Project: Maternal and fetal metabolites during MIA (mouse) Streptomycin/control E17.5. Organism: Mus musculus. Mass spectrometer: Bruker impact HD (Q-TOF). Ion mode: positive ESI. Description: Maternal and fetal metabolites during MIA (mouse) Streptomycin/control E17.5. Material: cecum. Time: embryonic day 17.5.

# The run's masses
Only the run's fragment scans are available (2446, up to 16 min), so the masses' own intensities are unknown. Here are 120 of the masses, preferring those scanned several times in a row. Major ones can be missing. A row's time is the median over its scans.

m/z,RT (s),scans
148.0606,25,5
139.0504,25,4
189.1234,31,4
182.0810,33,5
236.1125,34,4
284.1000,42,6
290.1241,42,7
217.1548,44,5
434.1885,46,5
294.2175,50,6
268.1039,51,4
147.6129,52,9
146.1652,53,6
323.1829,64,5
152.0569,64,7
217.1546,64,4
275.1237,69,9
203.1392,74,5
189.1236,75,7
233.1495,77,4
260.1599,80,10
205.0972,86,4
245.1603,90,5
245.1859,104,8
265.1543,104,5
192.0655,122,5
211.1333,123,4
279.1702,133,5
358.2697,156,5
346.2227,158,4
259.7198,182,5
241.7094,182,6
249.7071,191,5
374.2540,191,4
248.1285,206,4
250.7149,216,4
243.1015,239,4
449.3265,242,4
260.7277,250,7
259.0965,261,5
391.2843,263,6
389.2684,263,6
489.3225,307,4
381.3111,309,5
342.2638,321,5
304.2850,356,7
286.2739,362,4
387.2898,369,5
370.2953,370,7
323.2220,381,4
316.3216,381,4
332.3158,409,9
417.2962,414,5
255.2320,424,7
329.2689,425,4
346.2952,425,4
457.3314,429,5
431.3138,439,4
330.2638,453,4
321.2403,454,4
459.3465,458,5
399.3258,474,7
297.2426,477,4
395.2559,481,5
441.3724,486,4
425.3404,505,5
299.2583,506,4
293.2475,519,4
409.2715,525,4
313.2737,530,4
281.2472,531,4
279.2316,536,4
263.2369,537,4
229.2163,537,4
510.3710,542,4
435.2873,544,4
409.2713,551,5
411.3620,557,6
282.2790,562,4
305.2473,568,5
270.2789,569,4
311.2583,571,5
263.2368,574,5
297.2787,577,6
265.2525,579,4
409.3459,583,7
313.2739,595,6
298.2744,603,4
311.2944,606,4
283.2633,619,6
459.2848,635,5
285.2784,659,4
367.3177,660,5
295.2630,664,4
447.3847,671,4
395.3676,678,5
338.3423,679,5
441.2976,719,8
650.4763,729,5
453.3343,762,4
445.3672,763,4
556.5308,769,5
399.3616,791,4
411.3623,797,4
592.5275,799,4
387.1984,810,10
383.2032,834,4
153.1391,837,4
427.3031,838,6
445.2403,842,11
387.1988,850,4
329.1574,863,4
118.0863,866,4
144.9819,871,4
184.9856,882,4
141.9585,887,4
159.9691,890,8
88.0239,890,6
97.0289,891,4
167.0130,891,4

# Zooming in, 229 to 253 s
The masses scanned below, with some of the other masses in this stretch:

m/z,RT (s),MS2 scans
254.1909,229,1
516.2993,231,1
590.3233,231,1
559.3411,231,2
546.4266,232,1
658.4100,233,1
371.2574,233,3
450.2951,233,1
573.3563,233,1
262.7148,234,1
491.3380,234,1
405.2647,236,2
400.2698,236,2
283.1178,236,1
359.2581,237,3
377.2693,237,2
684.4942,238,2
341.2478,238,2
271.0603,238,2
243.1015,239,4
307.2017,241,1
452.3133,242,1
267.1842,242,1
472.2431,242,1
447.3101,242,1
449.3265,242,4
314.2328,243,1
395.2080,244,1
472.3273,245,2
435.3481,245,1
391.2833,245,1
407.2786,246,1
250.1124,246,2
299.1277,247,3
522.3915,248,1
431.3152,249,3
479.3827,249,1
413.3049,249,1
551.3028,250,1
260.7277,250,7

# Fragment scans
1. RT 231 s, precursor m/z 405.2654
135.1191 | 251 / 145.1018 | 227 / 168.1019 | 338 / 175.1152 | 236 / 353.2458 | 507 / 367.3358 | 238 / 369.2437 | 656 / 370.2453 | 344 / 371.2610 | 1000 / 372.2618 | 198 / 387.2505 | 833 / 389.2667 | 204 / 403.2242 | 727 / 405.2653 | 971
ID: Losses from the precursor: 2 H2O to 369.2437. By mass alone: 145.1018 C11H13+. Formula: undetermined. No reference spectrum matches.

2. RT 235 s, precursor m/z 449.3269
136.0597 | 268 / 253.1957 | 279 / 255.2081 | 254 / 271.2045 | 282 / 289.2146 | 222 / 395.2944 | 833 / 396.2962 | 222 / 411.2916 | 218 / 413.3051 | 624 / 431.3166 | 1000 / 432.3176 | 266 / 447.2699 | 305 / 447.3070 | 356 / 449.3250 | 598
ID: Composition C27H45O5+; not identified further.

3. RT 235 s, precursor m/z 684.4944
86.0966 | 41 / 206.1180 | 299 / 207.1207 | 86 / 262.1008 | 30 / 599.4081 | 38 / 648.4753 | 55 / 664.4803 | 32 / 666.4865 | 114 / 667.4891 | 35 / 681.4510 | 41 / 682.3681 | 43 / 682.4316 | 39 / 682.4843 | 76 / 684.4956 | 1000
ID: Best ion formula, uncertain: C40H66N3O6+.
Chance of each structure for C40H65N3O6 [M+H]+: CCCCCC1C=CC(CCCCCC(C(=O)O)C(O)CCC2(O)CC(CC3=CCNC(N)=C3)CC2Cc2ccc(CCCO)[nH]2)C(O)C1, p=10% | something else, p=90%
Assigned peaks: 86.0966 C5H12N+ | 206.1180 C12H16NO2+ | 648.4753 C40H62N3O4+ (2 H2O lost) | 666.4865 C40H64N3O5+ (H2O lost) | 684.4956 precursor

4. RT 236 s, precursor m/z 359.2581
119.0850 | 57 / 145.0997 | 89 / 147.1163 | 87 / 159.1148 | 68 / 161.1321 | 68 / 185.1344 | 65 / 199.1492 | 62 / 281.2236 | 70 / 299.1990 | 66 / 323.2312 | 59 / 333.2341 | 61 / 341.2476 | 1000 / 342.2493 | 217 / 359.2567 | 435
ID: Best ion formula, uncertain: C23H35O3+. A better scan would help confirm this.
Assigned peaks: 119.0850 C9H11+ | 147.1163 C11H15+ | 161.1321 C12H17+ | 199.1492 C15H19+ | 341.2476 C23H33O2+ (H2O lost) | 359.2567 precursor

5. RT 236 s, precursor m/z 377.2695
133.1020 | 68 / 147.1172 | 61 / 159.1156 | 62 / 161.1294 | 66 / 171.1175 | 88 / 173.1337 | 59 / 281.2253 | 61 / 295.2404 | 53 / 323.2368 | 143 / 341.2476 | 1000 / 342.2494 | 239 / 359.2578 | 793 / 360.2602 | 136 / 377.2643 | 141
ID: Composition C23H37O4+; not identified further. A better scan would help confirm this.
Assigned peaks: 133.1020 C10H13+ | 147.1172 C11H15+ | 171.1175 C13H15+ | 323.2368 C23H31O+ (3 H2O lost) | 341.2476 C23H33O2+ (2 H2O lost) | 359.2578 C23H35O3+ (H2O lost)

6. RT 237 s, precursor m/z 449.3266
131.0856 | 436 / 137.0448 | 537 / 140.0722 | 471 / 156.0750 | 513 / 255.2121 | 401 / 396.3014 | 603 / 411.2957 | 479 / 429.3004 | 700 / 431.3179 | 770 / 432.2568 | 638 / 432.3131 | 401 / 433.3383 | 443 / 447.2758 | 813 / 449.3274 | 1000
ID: Best ion formula, uncertain: C27H45O5+.

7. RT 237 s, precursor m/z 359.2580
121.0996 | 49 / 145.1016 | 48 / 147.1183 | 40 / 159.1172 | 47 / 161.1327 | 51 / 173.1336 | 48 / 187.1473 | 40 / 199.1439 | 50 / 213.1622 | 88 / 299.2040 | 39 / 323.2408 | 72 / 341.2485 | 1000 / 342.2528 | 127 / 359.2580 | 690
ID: Composition C23H35O3+; not identified further.
Chance of each structure for C23H38O5 [M+H-2H2O]+: Norcholic acid, CC(CC(=O)O)C1CCC2C3C(O)CC4CC(O)CCC4(C)C3CC(O)C12C, p=28% | something else, p=72%
Assigned peaks: 145.1016 C11H13+ | 159.1172 C12H15+ | 161.1327 C12H17+ | 341.2485 C23H33O2+ (H2O lost) | 359.2580 precursor

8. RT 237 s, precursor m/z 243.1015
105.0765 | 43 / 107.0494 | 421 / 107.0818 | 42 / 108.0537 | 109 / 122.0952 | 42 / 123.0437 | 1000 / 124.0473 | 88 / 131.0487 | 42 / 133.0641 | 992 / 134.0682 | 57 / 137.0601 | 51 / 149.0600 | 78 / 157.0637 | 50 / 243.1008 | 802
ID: [M+H]+ of C15H14O3, probably Equol, Oc1ccc(C2COc3cc(O)ccc3C2)cc1. Class: Isoflavonoids.
Chance of each structure for C15H14O3 [M+H]+: Equol, Oc1ccc(C2COc3cc(O)ccc3C2)cc1, p=87% | something else, p=13%
Assigned peaks: 107.0494 C7H7O+ hydroxybenzyl | 123.0437 C7H7O2+ | 131.0487 C9H7O+ | 133.0641 C9H9O+ | 137.0601 C8H9O2+ | 149.0600 C9H9O2+ (*C1COc2cc(O)ccc2C1) | 243.1008 precursor

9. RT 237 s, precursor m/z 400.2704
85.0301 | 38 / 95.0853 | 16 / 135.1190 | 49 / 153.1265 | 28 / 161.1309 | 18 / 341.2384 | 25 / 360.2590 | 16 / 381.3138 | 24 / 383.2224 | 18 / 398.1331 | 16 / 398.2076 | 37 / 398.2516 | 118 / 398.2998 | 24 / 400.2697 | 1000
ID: By mass alone: 95.0853 C7H11+. Formula: undetermined. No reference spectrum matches.

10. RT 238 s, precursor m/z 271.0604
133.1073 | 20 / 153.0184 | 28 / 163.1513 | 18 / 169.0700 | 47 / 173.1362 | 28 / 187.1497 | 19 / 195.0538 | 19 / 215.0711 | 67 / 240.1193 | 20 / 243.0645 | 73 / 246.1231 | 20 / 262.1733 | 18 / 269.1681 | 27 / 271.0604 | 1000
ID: Composition C15H11O5+; not identified further.

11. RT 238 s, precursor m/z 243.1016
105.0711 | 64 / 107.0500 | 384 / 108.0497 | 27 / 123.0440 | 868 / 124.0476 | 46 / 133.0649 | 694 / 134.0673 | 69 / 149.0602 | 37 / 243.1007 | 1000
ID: Ion C15H15O3+, likely [M+H]+ of C15H14O3; structure open. A better scan would help confirm this.
Chance of each structure for C15H14O3 [M+H]+: Equol, Oc1ccc(C2COc3cc(O)ccc3C2)cc1, p=32% | 3-(3-hydroxyphenyl)-3,4-dihydro-2H-1-benzopyran-7-ol, Oc1cccc(C2COc3cc(O)ccc3C2)c1, p=12% | 2-(2-hydroxyphenyl)-3,4-dihydro-2H-chromen-7-ol, Oc1ccc2c(c1)OC(c1ccccc1O)CC2, p=3% | something else, p=53%
Assigned peaks: 107.0500 C7H7O+ | 123.0440 C7H7O2+ | 133.0649 C9H9O+ | 149.0602 C9H9O2+ (C6H6O lost) | 243.1007 precursor

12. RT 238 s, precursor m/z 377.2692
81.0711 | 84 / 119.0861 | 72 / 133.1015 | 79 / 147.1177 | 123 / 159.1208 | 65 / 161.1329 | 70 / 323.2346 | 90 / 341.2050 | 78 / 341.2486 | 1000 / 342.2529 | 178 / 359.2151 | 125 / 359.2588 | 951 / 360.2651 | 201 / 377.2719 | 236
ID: Ion C23H37O4+, likely [M+H]+ of C23H36O4; structure open. Class: Steroids and steroid derivatives.
Assigned peaks: 119.0861 C9H11+ | 133.1015 C10H13+ | 147.1177 C11H15+ | 161.1329 C12H17+ | 341.2486 C23H33O2+ (2 H2O lost) | 359.2588 C23H35O3+ (H2O lost) | 377.2719 precursor

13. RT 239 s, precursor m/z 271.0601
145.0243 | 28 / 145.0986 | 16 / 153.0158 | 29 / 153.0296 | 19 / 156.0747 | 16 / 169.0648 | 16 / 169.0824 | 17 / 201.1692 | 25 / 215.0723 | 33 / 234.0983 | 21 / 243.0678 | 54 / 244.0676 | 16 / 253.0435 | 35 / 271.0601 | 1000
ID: Best ion formula, uncertain: C15H11O5+.

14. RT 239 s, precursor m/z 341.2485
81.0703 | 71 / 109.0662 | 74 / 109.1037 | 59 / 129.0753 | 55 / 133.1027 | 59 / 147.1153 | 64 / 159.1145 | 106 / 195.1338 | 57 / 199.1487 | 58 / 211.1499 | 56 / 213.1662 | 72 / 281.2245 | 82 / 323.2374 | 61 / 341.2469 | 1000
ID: Best ion formula, uncertain: C23H33O2+. This ion alone may not settle the call.

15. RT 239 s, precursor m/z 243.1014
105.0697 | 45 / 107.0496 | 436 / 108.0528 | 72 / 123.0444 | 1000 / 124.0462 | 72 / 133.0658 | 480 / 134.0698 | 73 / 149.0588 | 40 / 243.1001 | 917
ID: Neutral formula C15H14O3 ([M+H]+); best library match Equol, SMILES Oc1ccc(C2COc3cc(O)ccc3C2)cc1.
Assigned peaks: 105.0697 C8H9+ | 107.0496 C7H7O+ hydroxybenzyl | 123.0444 C7H7O2+ | 133.0658 C9H9O+ | 149.0588 C9H9O2+ (*C1COc2cc(O)ccc2C1) | 243.1001 precursor

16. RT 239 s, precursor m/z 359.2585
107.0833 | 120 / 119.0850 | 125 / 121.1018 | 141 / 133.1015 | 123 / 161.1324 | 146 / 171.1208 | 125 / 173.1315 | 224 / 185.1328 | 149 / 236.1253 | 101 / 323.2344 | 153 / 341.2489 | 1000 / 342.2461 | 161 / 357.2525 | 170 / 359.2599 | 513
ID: Comes out with scan 12, and together they fit one molecule, C23H36O4, as [M+H]+ there and [M+H-H2O]+ here. So this ion is probably C23H35O3+.
Assigned peaks: 119.0850 C9H11+ | 121.1018 C9H13+ | 133.1015 C10H13+ | 161.1324 C12H17+ | 185.1328 C14H17+ | 341.2489 C23H33O2+ (H2O lost) | 359.2599 precursor

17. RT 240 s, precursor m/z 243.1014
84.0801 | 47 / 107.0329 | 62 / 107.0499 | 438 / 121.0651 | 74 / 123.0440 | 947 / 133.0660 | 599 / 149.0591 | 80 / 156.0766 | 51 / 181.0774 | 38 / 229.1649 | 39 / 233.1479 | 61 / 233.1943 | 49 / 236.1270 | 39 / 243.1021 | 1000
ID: Ion C15H15O3+, likely [M+H]+ of C15H14O3; structure open. A better scan would help confirm this.
Chance of each structure for C15H14O3 [M+H]+: Equol, Oc1ccc(C2COc3cc(O)ccc3C2)cc1, p=32% | 3-(3-hydroxyphenyl)-3,4-dihydro-2H-1-benzopyran-7-ol, Oc1cccc(C2COc3cc(O)ccc3C2)c1, p=12% | 2-(2-hydroxyphenyl)-3,4-dihydro-2H-chromen-7-ol, Oc1ccc2c(c1)OC(c1ccccc1O)CC2, p=3% | something else, p=53%
Assigned peaks: 107.0499 C7H7O+ | 121.0651 C8H9O+ | 123.0440 C7H7O2+ | 149.0591 C9H9O2+ (C6H6O lost) | 243.1021 precursor

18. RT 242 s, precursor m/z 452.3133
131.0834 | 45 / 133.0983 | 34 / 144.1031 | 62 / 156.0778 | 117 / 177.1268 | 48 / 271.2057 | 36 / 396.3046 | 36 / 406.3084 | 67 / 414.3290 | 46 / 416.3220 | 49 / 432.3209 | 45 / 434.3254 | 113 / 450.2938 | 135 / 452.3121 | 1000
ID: Losses from the precursor: CH2O2 to 406.3084. Formula: undetermined. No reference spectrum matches.

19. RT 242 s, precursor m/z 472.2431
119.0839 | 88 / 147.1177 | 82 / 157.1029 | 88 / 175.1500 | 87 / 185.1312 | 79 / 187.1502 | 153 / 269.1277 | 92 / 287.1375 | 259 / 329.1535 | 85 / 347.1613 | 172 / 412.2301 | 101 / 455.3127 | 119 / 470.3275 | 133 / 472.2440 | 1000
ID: Formula: undetermined. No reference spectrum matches.

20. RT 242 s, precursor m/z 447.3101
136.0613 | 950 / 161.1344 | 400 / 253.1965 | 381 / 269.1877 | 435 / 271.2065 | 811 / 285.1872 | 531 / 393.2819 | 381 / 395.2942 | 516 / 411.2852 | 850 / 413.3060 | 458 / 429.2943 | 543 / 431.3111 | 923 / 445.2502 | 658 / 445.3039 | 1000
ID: Composition C27H43O5+; not identified further.

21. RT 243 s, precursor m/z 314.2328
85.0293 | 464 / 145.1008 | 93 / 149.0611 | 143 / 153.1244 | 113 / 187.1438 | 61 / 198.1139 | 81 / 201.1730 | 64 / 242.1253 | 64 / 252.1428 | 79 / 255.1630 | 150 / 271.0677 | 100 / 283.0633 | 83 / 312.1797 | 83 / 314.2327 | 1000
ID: Formula: undetermined. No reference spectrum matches.

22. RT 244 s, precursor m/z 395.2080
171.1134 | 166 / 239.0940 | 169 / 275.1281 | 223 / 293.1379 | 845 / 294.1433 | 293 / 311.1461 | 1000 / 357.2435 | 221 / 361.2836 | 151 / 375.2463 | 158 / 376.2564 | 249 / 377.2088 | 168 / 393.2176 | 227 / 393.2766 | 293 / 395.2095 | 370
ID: By mass alone: 171.1134 C8H15N2O2+. Formula: undetermined. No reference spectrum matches.

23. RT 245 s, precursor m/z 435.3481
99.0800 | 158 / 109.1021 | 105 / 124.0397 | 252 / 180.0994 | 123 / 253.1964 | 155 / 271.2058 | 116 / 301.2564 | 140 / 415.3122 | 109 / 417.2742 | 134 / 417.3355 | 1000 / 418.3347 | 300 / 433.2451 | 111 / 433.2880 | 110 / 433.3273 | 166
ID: By mass alone: 124.0397 C6H6NO2+. Candidate ion formulas, none certain: C27H47O4+ 0.35. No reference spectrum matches.

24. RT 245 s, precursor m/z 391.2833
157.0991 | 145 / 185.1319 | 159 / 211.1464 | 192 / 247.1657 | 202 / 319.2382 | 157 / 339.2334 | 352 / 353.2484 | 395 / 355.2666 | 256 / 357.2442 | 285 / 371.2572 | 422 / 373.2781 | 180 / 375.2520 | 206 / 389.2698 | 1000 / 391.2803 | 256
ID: Composition C24H39O4+; not identified further.

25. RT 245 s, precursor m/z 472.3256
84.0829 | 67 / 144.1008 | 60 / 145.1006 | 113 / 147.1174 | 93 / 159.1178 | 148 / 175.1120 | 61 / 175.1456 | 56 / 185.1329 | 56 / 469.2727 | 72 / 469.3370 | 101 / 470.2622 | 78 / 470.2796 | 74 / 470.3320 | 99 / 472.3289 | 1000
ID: By mass alone: 147.1174 C11H15+. Formula: undetermined. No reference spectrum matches.

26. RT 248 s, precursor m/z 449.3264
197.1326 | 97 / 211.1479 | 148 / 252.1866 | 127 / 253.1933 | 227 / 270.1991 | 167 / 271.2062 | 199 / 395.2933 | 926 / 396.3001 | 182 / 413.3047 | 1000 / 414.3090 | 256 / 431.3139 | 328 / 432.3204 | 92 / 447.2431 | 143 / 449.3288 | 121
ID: Composition C27H45O5+; not identified further. Class: Steroids and steroid derivatives.
Chance of each structure for C27H46O6 [M+H-H2O]+: CC(CCCC(C)C1C(O)CC2C3C(O)CC4CC(O)CCC4(C)C3CC(O)C21C)C(=O)O, p=10% | something else, p=90%
Assigned peaks: 197.1326 C15H17+ | 211.1479 C16H19+ | 271.2062 C19H27O+ | 395.2933 C27H39O2+ (3 H2O lost) | 413.3047 C27H41O3+ (2 H2O lost) | 449.3288 precursor

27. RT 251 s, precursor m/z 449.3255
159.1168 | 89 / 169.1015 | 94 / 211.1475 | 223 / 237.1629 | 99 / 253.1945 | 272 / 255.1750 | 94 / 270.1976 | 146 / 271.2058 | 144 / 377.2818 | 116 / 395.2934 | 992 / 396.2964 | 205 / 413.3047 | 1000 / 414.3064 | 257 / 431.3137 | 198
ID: Composition C27H45O5+; not identified further. Class: Steroids and steroid derivatives.
Chance of each structure for C27H46O6 [M+H-H2O]+: CC(CCCC(C)C1C(O)CC2C3C(O)CC4CC(O)CCC4(C)C3CC(O)C21C)C(=O)O, p=10% | something else, p=90%
Assigned peaks: 159.1168 C12H15+ | 169.1015 C13H13+ | 211.1475 C16H19+ | 237.1629 C18H21+ | 270.1976 C19H26O+• | 271.2058 C19H27O+ | 395.2934 C27H39O2+ (3 H2O lost) | 413.3047 C27H41O3+ (2 H2O lost)

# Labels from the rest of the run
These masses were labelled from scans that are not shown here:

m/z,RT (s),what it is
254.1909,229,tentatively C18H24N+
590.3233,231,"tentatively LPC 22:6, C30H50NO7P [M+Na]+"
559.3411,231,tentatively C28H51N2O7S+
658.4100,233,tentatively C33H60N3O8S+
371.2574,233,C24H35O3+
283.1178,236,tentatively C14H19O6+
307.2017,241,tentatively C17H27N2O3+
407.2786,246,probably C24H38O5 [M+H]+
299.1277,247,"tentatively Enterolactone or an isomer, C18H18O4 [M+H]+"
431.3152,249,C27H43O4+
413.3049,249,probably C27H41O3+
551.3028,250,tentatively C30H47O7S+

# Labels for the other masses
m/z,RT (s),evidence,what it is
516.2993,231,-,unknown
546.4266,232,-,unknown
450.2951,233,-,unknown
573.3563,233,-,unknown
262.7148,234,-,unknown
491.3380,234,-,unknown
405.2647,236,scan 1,unknown
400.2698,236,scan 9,unknown
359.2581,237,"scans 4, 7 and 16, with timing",probably [M+H-H2O]+ of the molecule that gives 377.2693 (C23H36O4)
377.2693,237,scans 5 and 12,probably C23H36O4 [M+H]+
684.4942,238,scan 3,tentatively C40H66N3O6+
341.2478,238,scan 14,tentatively C23H33O2+
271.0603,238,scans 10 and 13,probably C15H11O5+
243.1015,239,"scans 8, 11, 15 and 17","likely Equol, C15H14O3 [M+H]+"
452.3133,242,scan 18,unknown
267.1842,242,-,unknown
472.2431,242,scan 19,unknown
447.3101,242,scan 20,probably C27H43O5+
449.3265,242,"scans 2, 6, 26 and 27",probably C27H45O5+
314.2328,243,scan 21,unknown
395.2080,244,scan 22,unknown
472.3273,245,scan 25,unknown
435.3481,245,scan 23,unknown
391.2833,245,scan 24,probably C24H39O4+
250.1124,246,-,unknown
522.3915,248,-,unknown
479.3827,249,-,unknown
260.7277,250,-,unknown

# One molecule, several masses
- At 237 s, 2 masses probably come from one molecule, C23H36O4: 377.2693 [M+H]+ and 359.2581 [M+H-H2O]+.